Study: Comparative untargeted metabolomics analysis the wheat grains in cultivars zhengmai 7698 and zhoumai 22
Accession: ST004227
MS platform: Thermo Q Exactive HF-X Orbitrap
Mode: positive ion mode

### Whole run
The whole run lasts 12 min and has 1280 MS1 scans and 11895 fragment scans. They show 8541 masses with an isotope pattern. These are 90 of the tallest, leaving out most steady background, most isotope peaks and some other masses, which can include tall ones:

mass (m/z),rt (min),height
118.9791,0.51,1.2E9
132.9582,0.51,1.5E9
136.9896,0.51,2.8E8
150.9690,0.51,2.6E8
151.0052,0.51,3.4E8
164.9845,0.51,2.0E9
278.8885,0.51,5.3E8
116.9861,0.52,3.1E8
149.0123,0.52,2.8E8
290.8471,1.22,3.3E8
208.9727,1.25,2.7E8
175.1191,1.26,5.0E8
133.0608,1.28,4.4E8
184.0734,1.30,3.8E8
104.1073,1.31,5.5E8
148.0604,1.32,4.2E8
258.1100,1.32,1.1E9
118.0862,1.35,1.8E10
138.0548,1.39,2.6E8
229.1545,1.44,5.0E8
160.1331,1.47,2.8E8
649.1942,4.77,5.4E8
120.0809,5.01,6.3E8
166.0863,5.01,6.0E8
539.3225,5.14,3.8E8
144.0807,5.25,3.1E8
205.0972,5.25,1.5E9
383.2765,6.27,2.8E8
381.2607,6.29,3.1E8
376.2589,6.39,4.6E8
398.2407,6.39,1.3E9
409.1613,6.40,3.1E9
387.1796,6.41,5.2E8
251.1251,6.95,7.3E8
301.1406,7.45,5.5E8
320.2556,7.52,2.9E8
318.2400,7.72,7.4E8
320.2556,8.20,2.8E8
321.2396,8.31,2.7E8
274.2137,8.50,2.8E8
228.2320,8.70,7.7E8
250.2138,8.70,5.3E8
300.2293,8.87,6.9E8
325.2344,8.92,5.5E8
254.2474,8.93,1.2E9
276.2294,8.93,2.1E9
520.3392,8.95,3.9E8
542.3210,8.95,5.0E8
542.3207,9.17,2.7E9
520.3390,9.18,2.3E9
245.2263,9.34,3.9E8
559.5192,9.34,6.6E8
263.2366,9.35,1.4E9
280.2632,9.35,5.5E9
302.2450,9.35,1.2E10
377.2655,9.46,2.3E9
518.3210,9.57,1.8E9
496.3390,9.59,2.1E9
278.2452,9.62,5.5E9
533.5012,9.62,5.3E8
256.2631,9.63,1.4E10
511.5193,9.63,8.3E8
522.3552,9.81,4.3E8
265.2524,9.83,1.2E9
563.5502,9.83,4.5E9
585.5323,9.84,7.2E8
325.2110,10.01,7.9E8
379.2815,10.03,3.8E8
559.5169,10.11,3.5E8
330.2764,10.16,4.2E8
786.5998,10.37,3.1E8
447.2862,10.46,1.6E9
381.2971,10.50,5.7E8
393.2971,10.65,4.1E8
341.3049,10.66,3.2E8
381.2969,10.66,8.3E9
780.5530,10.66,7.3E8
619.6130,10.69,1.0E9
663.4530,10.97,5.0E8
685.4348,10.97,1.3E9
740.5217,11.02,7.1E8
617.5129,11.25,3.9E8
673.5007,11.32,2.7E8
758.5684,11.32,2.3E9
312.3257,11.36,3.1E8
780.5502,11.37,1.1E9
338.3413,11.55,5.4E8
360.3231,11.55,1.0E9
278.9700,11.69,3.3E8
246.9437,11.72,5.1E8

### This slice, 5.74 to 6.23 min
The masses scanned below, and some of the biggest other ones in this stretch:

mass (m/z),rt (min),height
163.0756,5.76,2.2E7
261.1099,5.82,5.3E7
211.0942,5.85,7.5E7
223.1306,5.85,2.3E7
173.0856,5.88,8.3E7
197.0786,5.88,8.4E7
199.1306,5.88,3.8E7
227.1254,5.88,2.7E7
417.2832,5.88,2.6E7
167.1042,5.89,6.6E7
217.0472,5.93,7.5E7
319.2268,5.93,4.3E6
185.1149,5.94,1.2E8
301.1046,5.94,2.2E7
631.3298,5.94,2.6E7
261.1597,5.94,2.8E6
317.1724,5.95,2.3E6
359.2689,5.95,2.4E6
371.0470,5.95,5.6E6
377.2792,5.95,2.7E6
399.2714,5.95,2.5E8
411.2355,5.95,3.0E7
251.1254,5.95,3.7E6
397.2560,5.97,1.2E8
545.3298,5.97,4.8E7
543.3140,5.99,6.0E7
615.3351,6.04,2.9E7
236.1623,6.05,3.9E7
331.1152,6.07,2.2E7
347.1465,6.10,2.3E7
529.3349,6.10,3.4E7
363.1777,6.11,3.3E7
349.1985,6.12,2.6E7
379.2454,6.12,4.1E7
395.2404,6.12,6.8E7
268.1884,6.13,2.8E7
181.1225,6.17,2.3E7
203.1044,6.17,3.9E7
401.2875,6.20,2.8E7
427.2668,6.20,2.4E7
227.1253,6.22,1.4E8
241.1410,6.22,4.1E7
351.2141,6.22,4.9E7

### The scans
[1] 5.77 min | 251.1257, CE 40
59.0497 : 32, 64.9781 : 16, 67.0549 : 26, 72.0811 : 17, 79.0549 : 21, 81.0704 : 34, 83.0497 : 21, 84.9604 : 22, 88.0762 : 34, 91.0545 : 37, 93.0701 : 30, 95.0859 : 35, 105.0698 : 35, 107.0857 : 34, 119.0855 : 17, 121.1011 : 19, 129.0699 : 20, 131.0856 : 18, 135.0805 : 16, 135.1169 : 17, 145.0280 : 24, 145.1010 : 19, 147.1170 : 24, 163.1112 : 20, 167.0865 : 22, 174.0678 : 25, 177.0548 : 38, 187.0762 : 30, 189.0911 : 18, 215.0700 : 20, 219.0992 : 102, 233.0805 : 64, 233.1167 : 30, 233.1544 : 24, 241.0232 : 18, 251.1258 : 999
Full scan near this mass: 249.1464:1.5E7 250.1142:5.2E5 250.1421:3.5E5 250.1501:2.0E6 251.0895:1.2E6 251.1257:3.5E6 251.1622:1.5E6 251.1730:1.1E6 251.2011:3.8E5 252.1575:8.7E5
Best ion formula, uncertain: C12H20NaO4+. This ion alone may not settle the call. Confidence 0.87. The spectrum may be mixed.
Assigned peaks: 59.0497: C3H7O+; 67.0549: C5H7+; 79.0549: C6H7+; 81.0704: C6H9+; 83.0497: C5H7O+; 91.0545: C7H7+; 93.0701: C7H9+; 95.0859: C7H11+; 105.0698: C8H9+; 107.0857: C8H11+; 119.0855: C9H11+; 121.1011: C9H13+; 129.0699: C10H9+; 131.0856: C10H11+; 135.0805: C9H11O+; 135.1169: C10H15+; 145.1010: C11H13+; 147.1170: C11H15+; 163.1112: C11H15O+; 219.0992: C11H16NaO3+ loss of CH4O; 251.1258: precursor

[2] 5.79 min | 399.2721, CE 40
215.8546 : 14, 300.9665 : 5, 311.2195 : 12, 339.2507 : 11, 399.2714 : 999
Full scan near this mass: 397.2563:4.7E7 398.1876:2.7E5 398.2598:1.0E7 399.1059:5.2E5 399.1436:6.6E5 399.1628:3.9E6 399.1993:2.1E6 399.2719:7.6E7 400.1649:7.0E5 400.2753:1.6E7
Best ion formula, uncertain: C20H40NaO6+. Confidence 0.83.
Assigned peaks: 311.2195: C16H32NaO4+ loss of C4H8O2; 339.2507: C18H36NaO4+ loss of C2H4O2; 399.2714: precursor

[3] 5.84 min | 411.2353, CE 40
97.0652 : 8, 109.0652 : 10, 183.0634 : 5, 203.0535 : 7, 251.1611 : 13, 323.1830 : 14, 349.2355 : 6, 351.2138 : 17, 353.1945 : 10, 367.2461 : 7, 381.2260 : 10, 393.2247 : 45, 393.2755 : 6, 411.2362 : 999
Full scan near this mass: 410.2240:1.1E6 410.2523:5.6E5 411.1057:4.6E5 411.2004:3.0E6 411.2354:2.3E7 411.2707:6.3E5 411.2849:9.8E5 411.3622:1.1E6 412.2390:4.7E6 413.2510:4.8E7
Ion C20H36NaO7+, likely [M+Na]+ of C20H36O7; structure open. Confidence 0.79.
Assigned peaks: 97.0652: C6H9O+; 109.0652: C7H9O+; 183.0634: C7H12NaO4+; 203.0535: C6H12NaO6+; 251.1611: C13H24NaO3+; 323.1830: C16H28NaO5+ loss of C4H8O2; 349.2355: C19H34NaO4+ loss of CH2O3; 351.2138: C18H32NaO5+ loss of C2H4O2; 353.1945: C17H30NaO6+ loss of C3H6O; 367.2461: C19H36NaO5+ loss of CO2; 381.2260: C19H34NaO6+ loss of CH2O; 393.2247: C20H34NaO6+ loss of H2O; 411.2362: precursor

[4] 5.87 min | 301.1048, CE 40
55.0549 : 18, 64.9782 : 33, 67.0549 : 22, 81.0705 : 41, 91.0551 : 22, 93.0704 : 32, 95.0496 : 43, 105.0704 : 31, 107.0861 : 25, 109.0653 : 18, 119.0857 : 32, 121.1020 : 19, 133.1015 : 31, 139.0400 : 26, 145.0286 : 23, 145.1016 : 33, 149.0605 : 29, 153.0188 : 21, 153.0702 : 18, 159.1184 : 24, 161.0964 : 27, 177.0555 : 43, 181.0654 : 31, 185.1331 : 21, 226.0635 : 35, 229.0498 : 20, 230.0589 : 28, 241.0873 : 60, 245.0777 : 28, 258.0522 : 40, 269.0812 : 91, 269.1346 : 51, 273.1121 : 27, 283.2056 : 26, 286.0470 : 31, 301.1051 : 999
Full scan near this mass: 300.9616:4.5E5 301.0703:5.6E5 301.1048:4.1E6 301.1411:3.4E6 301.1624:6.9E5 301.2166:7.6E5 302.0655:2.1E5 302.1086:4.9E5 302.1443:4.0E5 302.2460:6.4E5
Best ion formula, uncertain: C15H18NaO5+. A better scan would help confirm this. Confidence 0.81. The spectrum may be mixed.
Assigned peaks: 55.0549: C4H7+; 67.0549: C5H7+; 81.0705: C6H9+; 91.0551: C7H7+; 93.0704: C7H9+; 95.0496: C6H7O+; 105.0704: C8H9+; 107.0861: C8H11+; 109.0653: C7H9O+; 119.0857: C9H11+; 121.1020: C9H13+; 133.1015: C10H13+; 139.0400: C7H7O3+; 145.0286: C9H5O2+; 145.1016: C11H13+; 149.0605: C9H9O2+; 153.0188: C7H5O4+; 153.0702: C12H9+; 161.0964: C11H13O+; 177.0555: C10H9O3+; 181.0654: C13H9O+; 241.0873: C15H13O3+; 301.1051: precursor

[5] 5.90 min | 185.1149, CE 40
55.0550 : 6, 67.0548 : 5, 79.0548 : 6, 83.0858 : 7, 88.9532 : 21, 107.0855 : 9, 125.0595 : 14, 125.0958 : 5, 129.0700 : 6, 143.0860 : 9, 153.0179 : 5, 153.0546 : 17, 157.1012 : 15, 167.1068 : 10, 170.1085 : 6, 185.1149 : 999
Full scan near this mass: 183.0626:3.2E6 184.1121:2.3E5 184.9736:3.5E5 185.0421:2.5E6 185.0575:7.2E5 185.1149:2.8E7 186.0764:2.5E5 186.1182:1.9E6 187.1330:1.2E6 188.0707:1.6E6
Unassigned.

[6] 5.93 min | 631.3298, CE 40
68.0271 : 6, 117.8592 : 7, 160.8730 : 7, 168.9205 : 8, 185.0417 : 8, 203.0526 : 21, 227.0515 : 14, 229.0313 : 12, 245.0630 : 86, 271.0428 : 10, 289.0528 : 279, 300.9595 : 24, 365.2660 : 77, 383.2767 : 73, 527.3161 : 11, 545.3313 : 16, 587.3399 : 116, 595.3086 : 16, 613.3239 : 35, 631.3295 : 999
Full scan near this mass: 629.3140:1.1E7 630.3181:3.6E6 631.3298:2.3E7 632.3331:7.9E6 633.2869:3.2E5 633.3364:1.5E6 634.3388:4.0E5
Ion C29H52NaO13+, likely [M+Na]+ of C29H52O13; structure open. Confidence 0.73.
Assigned peaks: 203.0526: C6H12NaO6+; 229.0313: C7H10NaO7+; 245.0630: C8H14NaO7+; 289.0528: C9H14NaO9+; 365.2660: C20H38NaO4+; 383.2767: C20H40NaO5+; 545.3313: C26H50NaO10+ loss of C3H2O3; 587.3399: C28H52NaO11+ loss of CO2; 613.3239: C29H50NaO12+ loss of H2O; 631.3295: precursor

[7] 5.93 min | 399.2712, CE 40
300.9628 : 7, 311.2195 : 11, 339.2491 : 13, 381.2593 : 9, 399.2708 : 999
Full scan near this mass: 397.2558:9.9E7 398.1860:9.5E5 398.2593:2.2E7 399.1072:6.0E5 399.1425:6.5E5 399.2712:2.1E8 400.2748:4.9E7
Best ion formula, uncertain: C20H40NaO6+. A better scan would help confirm this.

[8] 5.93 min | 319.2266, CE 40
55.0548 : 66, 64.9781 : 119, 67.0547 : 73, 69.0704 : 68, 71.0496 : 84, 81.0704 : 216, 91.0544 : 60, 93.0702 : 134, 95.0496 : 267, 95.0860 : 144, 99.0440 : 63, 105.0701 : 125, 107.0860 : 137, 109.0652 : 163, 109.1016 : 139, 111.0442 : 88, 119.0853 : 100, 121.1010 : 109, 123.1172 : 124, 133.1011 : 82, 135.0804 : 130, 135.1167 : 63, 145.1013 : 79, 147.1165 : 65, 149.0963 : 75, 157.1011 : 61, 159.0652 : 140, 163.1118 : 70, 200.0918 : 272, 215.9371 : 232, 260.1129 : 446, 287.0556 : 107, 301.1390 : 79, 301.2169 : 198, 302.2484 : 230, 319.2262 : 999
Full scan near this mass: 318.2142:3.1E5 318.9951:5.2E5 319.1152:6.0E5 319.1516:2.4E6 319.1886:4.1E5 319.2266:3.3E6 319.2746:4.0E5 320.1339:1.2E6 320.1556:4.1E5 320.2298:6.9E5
The ion is C20H31O3+. Confidence 1.00. The spectrum may be mixed.
Assigned peaks: 55.0548: C4H7+; 67.0547: C5H7+; 69.0704: C5H9+; 71.0496: C4H7O+; 81.0704: C6H9+; 91.0544: C7H7+; 93.0702: C7H9+; 95.0496: C6H7O+; 95.0860: C7H11+; 99.0440: C5H7O2+; 105.0701: C8H9+; 107.0860: C8H11+; 109.0652: C7H9O+; 109.1016: C8H13+; 111.0442: C6H7O2+; 119.0853: C9H11+; 121.1010: C9H13+; 123.1172: C9H15+; 133.1011: C10H13+; 135.0804: C9H11O+; 135.1167: C10H15+; 145.1013: C11H13+; 147.1165: C11H15+; 149.0963: C10H13O+; 157.1011: C12H13+; 163.1118: C11H15O+; 301.2169: C20H29O2+ loss of H2O; 319.2262: precursor

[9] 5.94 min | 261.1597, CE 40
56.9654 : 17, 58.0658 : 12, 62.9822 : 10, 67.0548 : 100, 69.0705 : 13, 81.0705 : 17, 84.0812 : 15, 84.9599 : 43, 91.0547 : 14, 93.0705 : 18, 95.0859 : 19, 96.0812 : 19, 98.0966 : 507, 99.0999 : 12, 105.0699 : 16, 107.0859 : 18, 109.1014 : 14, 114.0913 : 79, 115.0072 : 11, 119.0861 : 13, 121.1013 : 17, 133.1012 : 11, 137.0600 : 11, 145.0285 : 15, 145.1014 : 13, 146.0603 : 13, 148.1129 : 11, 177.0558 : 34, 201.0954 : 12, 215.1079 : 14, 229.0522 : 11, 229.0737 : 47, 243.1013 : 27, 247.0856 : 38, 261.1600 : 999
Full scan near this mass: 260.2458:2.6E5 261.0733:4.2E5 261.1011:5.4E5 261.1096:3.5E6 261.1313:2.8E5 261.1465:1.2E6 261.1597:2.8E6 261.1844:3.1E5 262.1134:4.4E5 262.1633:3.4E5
Ion C15H21N2O2+, likely [M+H]+ of C15H20N2O2; structure open. Confidence 0.92.
Assigned peaks: 67.0548: C5H7+; 98.0966: C6H12N+; 114.0913: C6H12NO+; 261.1600: precursor

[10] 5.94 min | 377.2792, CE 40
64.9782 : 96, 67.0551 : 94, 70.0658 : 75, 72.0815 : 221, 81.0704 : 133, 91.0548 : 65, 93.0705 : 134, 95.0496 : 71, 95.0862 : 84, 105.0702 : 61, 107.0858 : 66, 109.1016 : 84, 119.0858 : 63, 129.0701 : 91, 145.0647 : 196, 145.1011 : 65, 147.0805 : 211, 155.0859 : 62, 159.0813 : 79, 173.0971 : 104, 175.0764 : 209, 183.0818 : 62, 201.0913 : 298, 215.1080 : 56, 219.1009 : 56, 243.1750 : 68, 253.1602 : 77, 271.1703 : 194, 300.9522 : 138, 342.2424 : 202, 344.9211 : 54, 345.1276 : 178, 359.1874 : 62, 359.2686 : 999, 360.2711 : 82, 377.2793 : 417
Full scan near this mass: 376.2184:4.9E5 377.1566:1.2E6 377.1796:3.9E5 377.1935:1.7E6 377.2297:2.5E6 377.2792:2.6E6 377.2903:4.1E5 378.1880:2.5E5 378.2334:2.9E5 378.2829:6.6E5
Best ion formula, uncertain: C22H37N2O3+. Confidence 0.60. The spectrum may be mixed.
Possible structures for C22H36N2O3 [M+H]+ (probability): CC(=NO)C1CCC2C3CCC4CC(=NO)CCC4(C)C3C(C)(O)CC12C, p=0.20; something else, p=0.80
Assigned peaks: 67.0551: C5H7+; 70.0658: C4H8N+; 72.0815: C4H10N+; 81.0704: C6H9+; 91.0548: C7H7+; 93.0705: C7H9+; 95.0496: C6H7O+; 95.0862: C7H11+; 105.0702: C8H9+; 107.0858: C8H11+; 109.1016: C8H13+; 119.0858: C9H11+; 129.0701: C10H9+; 145.0647: C10H9O+; 145.1011: C11H13+; 147.0805: C10H11O+; 155.0859: C12H11+; 159.0813: C11H11O+; 173.0971: C12H13O+; 175.0764: C11H11O2+; 183.0818: C13H11O+; 201.0913: C13H13O2+; 243.1750: C17H23O+; 342.2424: C22H32NO2+ loss of H2O + NH3; 359.2686: C22H35N2O2+ loss of H2O; 377.2793: precursor

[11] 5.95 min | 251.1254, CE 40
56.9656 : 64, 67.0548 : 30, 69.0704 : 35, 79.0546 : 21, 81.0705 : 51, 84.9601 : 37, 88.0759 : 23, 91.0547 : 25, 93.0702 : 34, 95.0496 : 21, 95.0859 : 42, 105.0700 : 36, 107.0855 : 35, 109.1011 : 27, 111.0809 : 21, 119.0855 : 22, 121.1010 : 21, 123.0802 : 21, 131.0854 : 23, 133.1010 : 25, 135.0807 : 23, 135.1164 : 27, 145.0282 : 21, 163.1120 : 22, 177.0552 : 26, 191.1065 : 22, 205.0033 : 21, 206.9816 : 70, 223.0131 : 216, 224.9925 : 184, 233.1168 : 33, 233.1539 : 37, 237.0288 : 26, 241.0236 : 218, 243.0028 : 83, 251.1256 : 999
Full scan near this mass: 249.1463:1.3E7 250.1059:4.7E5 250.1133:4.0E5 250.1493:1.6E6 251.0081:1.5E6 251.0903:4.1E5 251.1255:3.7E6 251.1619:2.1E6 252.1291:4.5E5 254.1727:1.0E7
Ion C12H20NaO4+, likely [M+Na]+ of C12H20O4; structure open. The spectrum may be mixed.

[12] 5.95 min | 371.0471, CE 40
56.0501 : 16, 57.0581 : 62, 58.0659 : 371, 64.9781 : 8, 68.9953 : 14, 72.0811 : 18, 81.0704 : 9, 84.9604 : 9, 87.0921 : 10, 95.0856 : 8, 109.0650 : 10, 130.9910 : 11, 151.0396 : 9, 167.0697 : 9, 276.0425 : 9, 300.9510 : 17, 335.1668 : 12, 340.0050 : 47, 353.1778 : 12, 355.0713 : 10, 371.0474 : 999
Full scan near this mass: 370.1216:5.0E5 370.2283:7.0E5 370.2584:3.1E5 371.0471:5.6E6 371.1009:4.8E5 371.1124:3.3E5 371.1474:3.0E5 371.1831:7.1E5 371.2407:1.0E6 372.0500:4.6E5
Tentative formulas, best first: C12H11N4O10+ 0.37. Losses from the precursor: CH5N to 340.0050. Low-mass fragments fit 58.0659 C3H8N+.

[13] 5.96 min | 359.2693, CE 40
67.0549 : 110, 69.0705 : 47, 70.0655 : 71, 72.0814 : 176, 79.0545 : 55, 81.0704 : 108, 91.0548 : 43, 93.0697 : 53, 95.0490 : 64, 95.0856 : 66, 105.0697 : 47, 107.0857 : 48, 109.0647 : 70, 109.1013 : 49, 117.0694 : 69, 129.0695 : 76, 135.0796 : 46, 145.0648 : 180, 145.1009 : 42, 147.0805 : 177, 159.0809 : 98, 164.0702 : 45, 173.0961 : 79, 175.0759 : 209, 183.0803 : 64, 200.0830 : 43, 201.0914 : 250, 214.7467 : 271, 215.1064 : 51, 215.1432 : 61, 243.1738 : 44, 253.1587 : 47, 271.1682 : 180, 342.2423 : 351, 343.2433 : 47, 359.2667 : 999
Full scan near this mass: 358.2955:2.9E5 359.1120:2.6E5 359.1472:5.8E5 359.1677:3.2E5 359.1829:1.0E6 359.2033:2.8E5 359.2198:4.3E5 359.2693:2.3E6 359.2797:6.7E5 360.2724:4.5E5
Low-mass fragments fit 145.1009 C11H13+, 129.0695 C10H9+, 117.0694 C9H9+, 109.1013 C8H13+, 107.0857 C8H11+, 105.0697 C8H9+, 95.0856 C7H11+, 93.0697 C7H9+, 91.0548 C7H7+, 81.0704 C6H9+, 79.0545 C6H7+, 72.0814 C4H10N+, 70.0655 C4H8N+, 69.0705 C5H9+, 67.0549 C5H7+. The spectrum may be mixed.

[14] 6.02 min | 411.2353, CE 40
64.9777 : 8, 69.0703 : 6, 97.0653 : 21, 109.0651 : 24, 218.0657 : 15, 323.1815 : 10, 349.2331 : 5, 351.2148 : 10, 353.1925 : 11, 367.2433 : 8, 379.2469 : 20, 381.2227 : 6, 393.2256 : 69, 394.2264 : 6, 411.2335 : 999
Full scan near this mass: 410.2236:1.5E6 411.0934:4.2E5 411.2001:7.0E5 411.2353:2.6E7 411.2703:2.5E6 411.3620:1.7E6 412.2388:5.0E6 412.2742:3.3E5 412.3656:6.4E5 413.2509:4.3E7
Tentative formulas, best first: C17H35N2O9+ 0.20. Losses from the precursor: H2O to 393.2256, C2H4O2 to 351.2148. Low-mass fragments fit 109.0651 C7H9O+, 97.0653 C6H9O+, 69.0703 C5H9+.

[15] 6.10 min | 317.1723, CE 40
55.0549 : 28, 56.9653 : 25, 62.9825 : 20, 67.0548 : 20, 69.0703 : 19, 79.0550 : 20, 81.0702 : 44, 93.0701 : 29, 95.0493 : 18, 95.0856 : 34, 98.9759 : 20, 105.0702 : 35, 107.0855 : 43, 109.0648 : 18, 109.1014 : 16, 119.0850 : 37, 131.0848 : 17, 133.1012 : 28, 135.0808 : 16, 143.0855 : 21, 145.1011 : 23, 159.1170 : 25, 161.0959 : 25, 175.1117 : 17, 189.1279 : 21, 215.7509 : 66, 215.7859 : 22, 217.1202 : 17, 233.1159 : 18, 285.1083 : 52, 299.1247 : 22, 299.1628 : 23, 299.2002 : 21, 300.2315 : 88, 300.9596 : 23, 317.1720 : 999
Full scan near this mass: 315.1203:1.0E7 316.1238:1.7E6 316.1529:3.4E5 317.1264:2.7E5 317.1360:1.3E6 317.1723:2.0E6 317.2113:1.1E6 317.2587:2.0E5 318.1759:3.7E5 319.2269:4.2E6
Best ion formula, uncertain: C17H26NaO4+. A better scan would help confirm this. Confidence 0.78. The spectrum may be mixed.
Assigned peaks: 55.0549: C4H7+; 67.0548: C5H7+; 69.0703: C5H9+; 79.0550: C6H7+; 81.0702: C6H9+; 93.0701: C7H9+; 95.0493: C6H7O+; 95.0856: C7H11+; 105.0702: C8H9+; 107.0855: C8H11+; 109.0648: C7H9O+; 109.1014: C8H13+; 119.0850: C9H11+; 133.1012: C10H13+; 135.0808: C9H11O+; 143.0855: C11H11+; 145.1011: C11H13+; 159.1170: C12H15+; 161.0959: C11H13O+; 175.1117: C12H15O+; 189.1279: C13H17O+; 217.1202: C12H18NaO2+; 233.1159: C12H18NaO3+ loss of C5H8O; 299.1628: C17H24NaO3+ loss of H2O; 317.1720: precursor

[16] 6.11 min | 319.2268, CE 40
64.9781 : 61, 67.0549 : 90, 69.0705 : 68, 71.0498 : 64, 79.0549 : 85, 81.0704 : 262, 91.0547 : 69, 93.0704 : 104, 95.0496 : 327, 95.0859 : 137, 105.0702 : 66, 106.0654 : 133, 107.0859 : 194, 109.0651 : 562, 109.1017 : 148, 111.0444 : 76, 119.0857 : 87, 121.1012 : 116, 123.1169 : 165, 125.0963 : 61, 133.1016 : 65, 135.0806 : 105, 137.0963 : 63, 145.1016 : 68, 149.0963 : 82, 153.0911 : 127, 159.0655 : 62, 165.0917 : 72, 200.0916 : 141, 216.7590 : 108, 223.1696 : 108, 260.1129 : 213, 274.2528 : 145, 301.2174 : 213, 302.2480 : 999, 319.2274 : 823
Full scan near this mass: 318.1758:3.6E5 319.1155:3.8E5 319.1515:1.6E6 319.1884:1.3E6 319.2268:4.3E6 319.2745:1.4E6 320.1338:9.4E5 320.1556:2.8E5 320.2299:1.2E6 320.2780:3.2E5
The ion is C20H31O3+. Confidence 1.00. The spectrum may be mixed.
Assigned peaks: 67.0549: C5H7+; 69.0705: C5H9+; 71.0498: C4H7O+; 79.0549: C6H7+; 81.0704: C6H9+; 91.0547: C7H7+; 93.0704: C7H9+; 95.0496: C6H7O+; 95.0859: C7H11+; 105.0702: C8H9+; 107.0859: C8H11+; 109.0651: C7H9O+; 109.1017: C8H13+; 111.0444: C6H7O2+; 119.0857: C9H11+; 121.1012: C9H13+; 123.1169: C9H15+; 125.0963: C8H13O+; 133.1016: C10H13+; 135.0806: C9H11O+; 137.0963: C9H13O+; 145.1016: C11H13+; 149.0963: C10H13O+; 153.0911: C9H13O2+; 165.0917: C10H13O2+; 223.1696: C14H23O2+ loss of C6H8O; 301.2174: C20H29O2+ loss of H2O; 319.2274: precursor

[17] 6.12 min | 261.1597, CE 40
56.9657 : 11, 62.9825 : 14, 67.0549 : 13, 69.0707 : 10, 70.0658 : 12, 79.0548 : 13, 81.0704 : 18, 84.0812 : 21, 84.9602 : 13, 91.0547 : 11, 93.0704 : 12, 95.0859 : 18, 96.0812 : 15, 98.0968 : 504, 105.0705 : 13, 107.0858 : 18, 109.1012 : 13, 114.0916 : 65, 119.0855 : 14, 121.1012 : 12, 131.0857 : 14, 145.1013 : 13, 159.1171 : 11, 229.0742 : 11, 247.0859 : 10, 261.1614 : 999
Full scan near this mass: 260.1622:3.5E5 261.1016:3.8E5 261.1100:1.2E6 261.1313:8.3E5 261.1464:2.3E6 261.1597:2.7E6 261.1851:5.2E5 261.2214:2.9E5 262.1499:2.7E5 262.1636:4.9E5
Ion C15H21N2O2+, likely [M+H]+ of C15H20N2O2; structure open. Confidence 0.93.
Assigned peaks: 84.0812: C5H10N+; 98.0968: C6H12N+; 114.0916: C6H12NO+; 261.1614: precursor

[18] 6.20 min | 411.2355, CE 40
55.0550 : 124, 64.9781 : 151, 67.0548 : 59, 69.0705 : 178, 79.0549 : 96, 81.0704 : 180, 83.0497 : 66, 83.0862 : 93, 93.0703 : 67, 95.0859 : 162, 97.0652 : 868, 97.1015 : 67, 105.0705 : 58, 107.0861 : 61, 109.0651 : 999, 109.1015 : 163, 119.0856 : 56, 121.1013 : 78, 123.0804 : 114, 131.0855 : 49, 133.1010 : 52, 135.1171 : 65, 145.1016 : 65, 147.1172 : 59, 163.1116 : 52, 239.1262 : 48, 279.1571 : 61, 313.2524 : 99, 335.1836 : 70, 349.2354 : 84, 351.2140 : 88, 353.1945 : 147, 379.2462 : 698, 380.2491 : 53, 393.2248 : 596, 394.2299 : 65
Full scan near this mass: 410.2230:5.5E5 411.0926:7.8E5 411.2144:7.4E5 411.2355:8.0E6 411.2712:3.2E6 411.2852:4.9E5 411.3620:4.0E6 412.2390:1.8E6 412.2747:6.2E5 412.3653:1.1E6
Losses from the precursor: H2O to 393.2248. Low-mass fragments fit 147.1172 C11H15+, 145.1016 C11H13+, 135.1171 C10H15+, 133.1010 C10H13+, 121.1013 C9H13+, 119.0856 C9H11+, 109.1015 C8H13+, 109.0651 C7H9O+, 107.0861 C8H11+, 105.0705 C8H9+, 97.1015 C7H13+, 97.0652 C6H9O+, 95.0859 C7H11+, 93.0703 C7H9+, 83.0862 C6H11+, 83.0497 C5H7O+, 81.0704 C6H9+, 79.0549 C6H7+, 69.0705 C5H9+, 67.0548 C5H7+, 55.0550 C4H7+. The spectrum may be mixed.

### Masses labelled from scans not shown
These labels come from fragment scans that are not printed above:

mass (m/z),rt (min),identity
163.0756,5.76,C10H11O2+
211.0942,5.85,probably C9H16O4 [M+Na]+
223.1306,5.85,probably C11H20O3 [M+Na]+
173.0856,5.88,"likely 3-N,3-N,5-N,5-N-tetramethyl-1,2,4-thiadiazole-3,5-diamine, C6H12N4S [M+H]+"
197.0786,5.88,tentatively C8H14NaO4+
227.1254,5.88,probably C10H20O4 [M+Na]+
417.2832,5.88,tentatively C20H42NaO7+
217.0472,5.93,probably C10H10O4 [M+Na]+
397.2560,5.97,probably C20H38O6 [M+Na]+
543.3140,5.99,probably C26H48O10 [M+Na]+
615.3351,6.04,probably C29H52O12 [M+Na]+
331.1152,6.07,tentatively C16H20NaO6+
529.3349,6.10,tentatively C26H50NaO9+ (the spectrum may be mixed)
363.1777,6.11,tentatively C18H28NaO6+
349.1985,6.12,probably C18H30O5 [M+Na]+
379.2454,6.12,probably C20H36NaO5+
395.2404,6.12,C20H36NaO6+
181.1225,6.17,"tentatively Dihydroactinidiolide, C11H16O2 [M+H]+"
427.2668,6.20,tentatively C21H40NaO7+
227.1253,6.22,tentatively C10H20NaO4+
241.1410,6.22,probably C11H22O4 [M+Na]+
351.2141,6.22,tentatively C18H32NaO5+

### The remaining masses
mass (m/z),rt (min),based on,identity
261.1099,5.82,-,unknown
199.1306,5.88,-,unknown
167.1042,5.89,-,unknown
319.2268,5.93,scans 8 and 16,C20H31O3+ (the spectrum may be mixed)
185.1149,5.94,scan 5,unknown
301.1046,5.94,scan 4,tentatively C15H18NaO5+ (the spectrum may be mixed)
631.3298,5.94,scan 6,probably C29H52O13 [M+Na]+
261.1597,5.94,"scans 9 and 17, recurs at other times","probably C15H20N2O2 [M+H]+ (perhaps background, or a peak's tail)"
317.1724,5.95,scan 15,tentatively C17H26NaO4+ (the spectrum may be mixed)
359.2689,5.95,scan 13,unknown
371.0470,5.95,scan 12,unknown
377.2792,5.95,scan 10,tentatively C22H37N2O3+ (the spectrum may be mixed)
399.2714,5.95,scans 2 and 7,tentatively C20H40NaO6+
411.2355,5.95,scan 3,probably C20H36O7 [M+Na]+
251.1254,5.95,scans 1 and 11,probably C12H20O4 [M+Na]+ (the spectrum may be mixed)
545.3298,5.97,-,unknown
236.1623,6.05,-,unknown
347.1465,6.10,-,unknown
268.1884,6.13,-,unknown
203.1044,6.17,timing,probably [M+Na]+ of the molecule that gives 181.1225 (tentatively Dihydroactinidiolide)
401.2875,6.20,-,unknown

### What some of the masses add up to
- At 6.17 min, 2 masses probably come from one molecule, tentatively Dihydroactinidiolide (C11H16O2): 181.1225 [M+H]+ and 203.1044 [M+Na]+.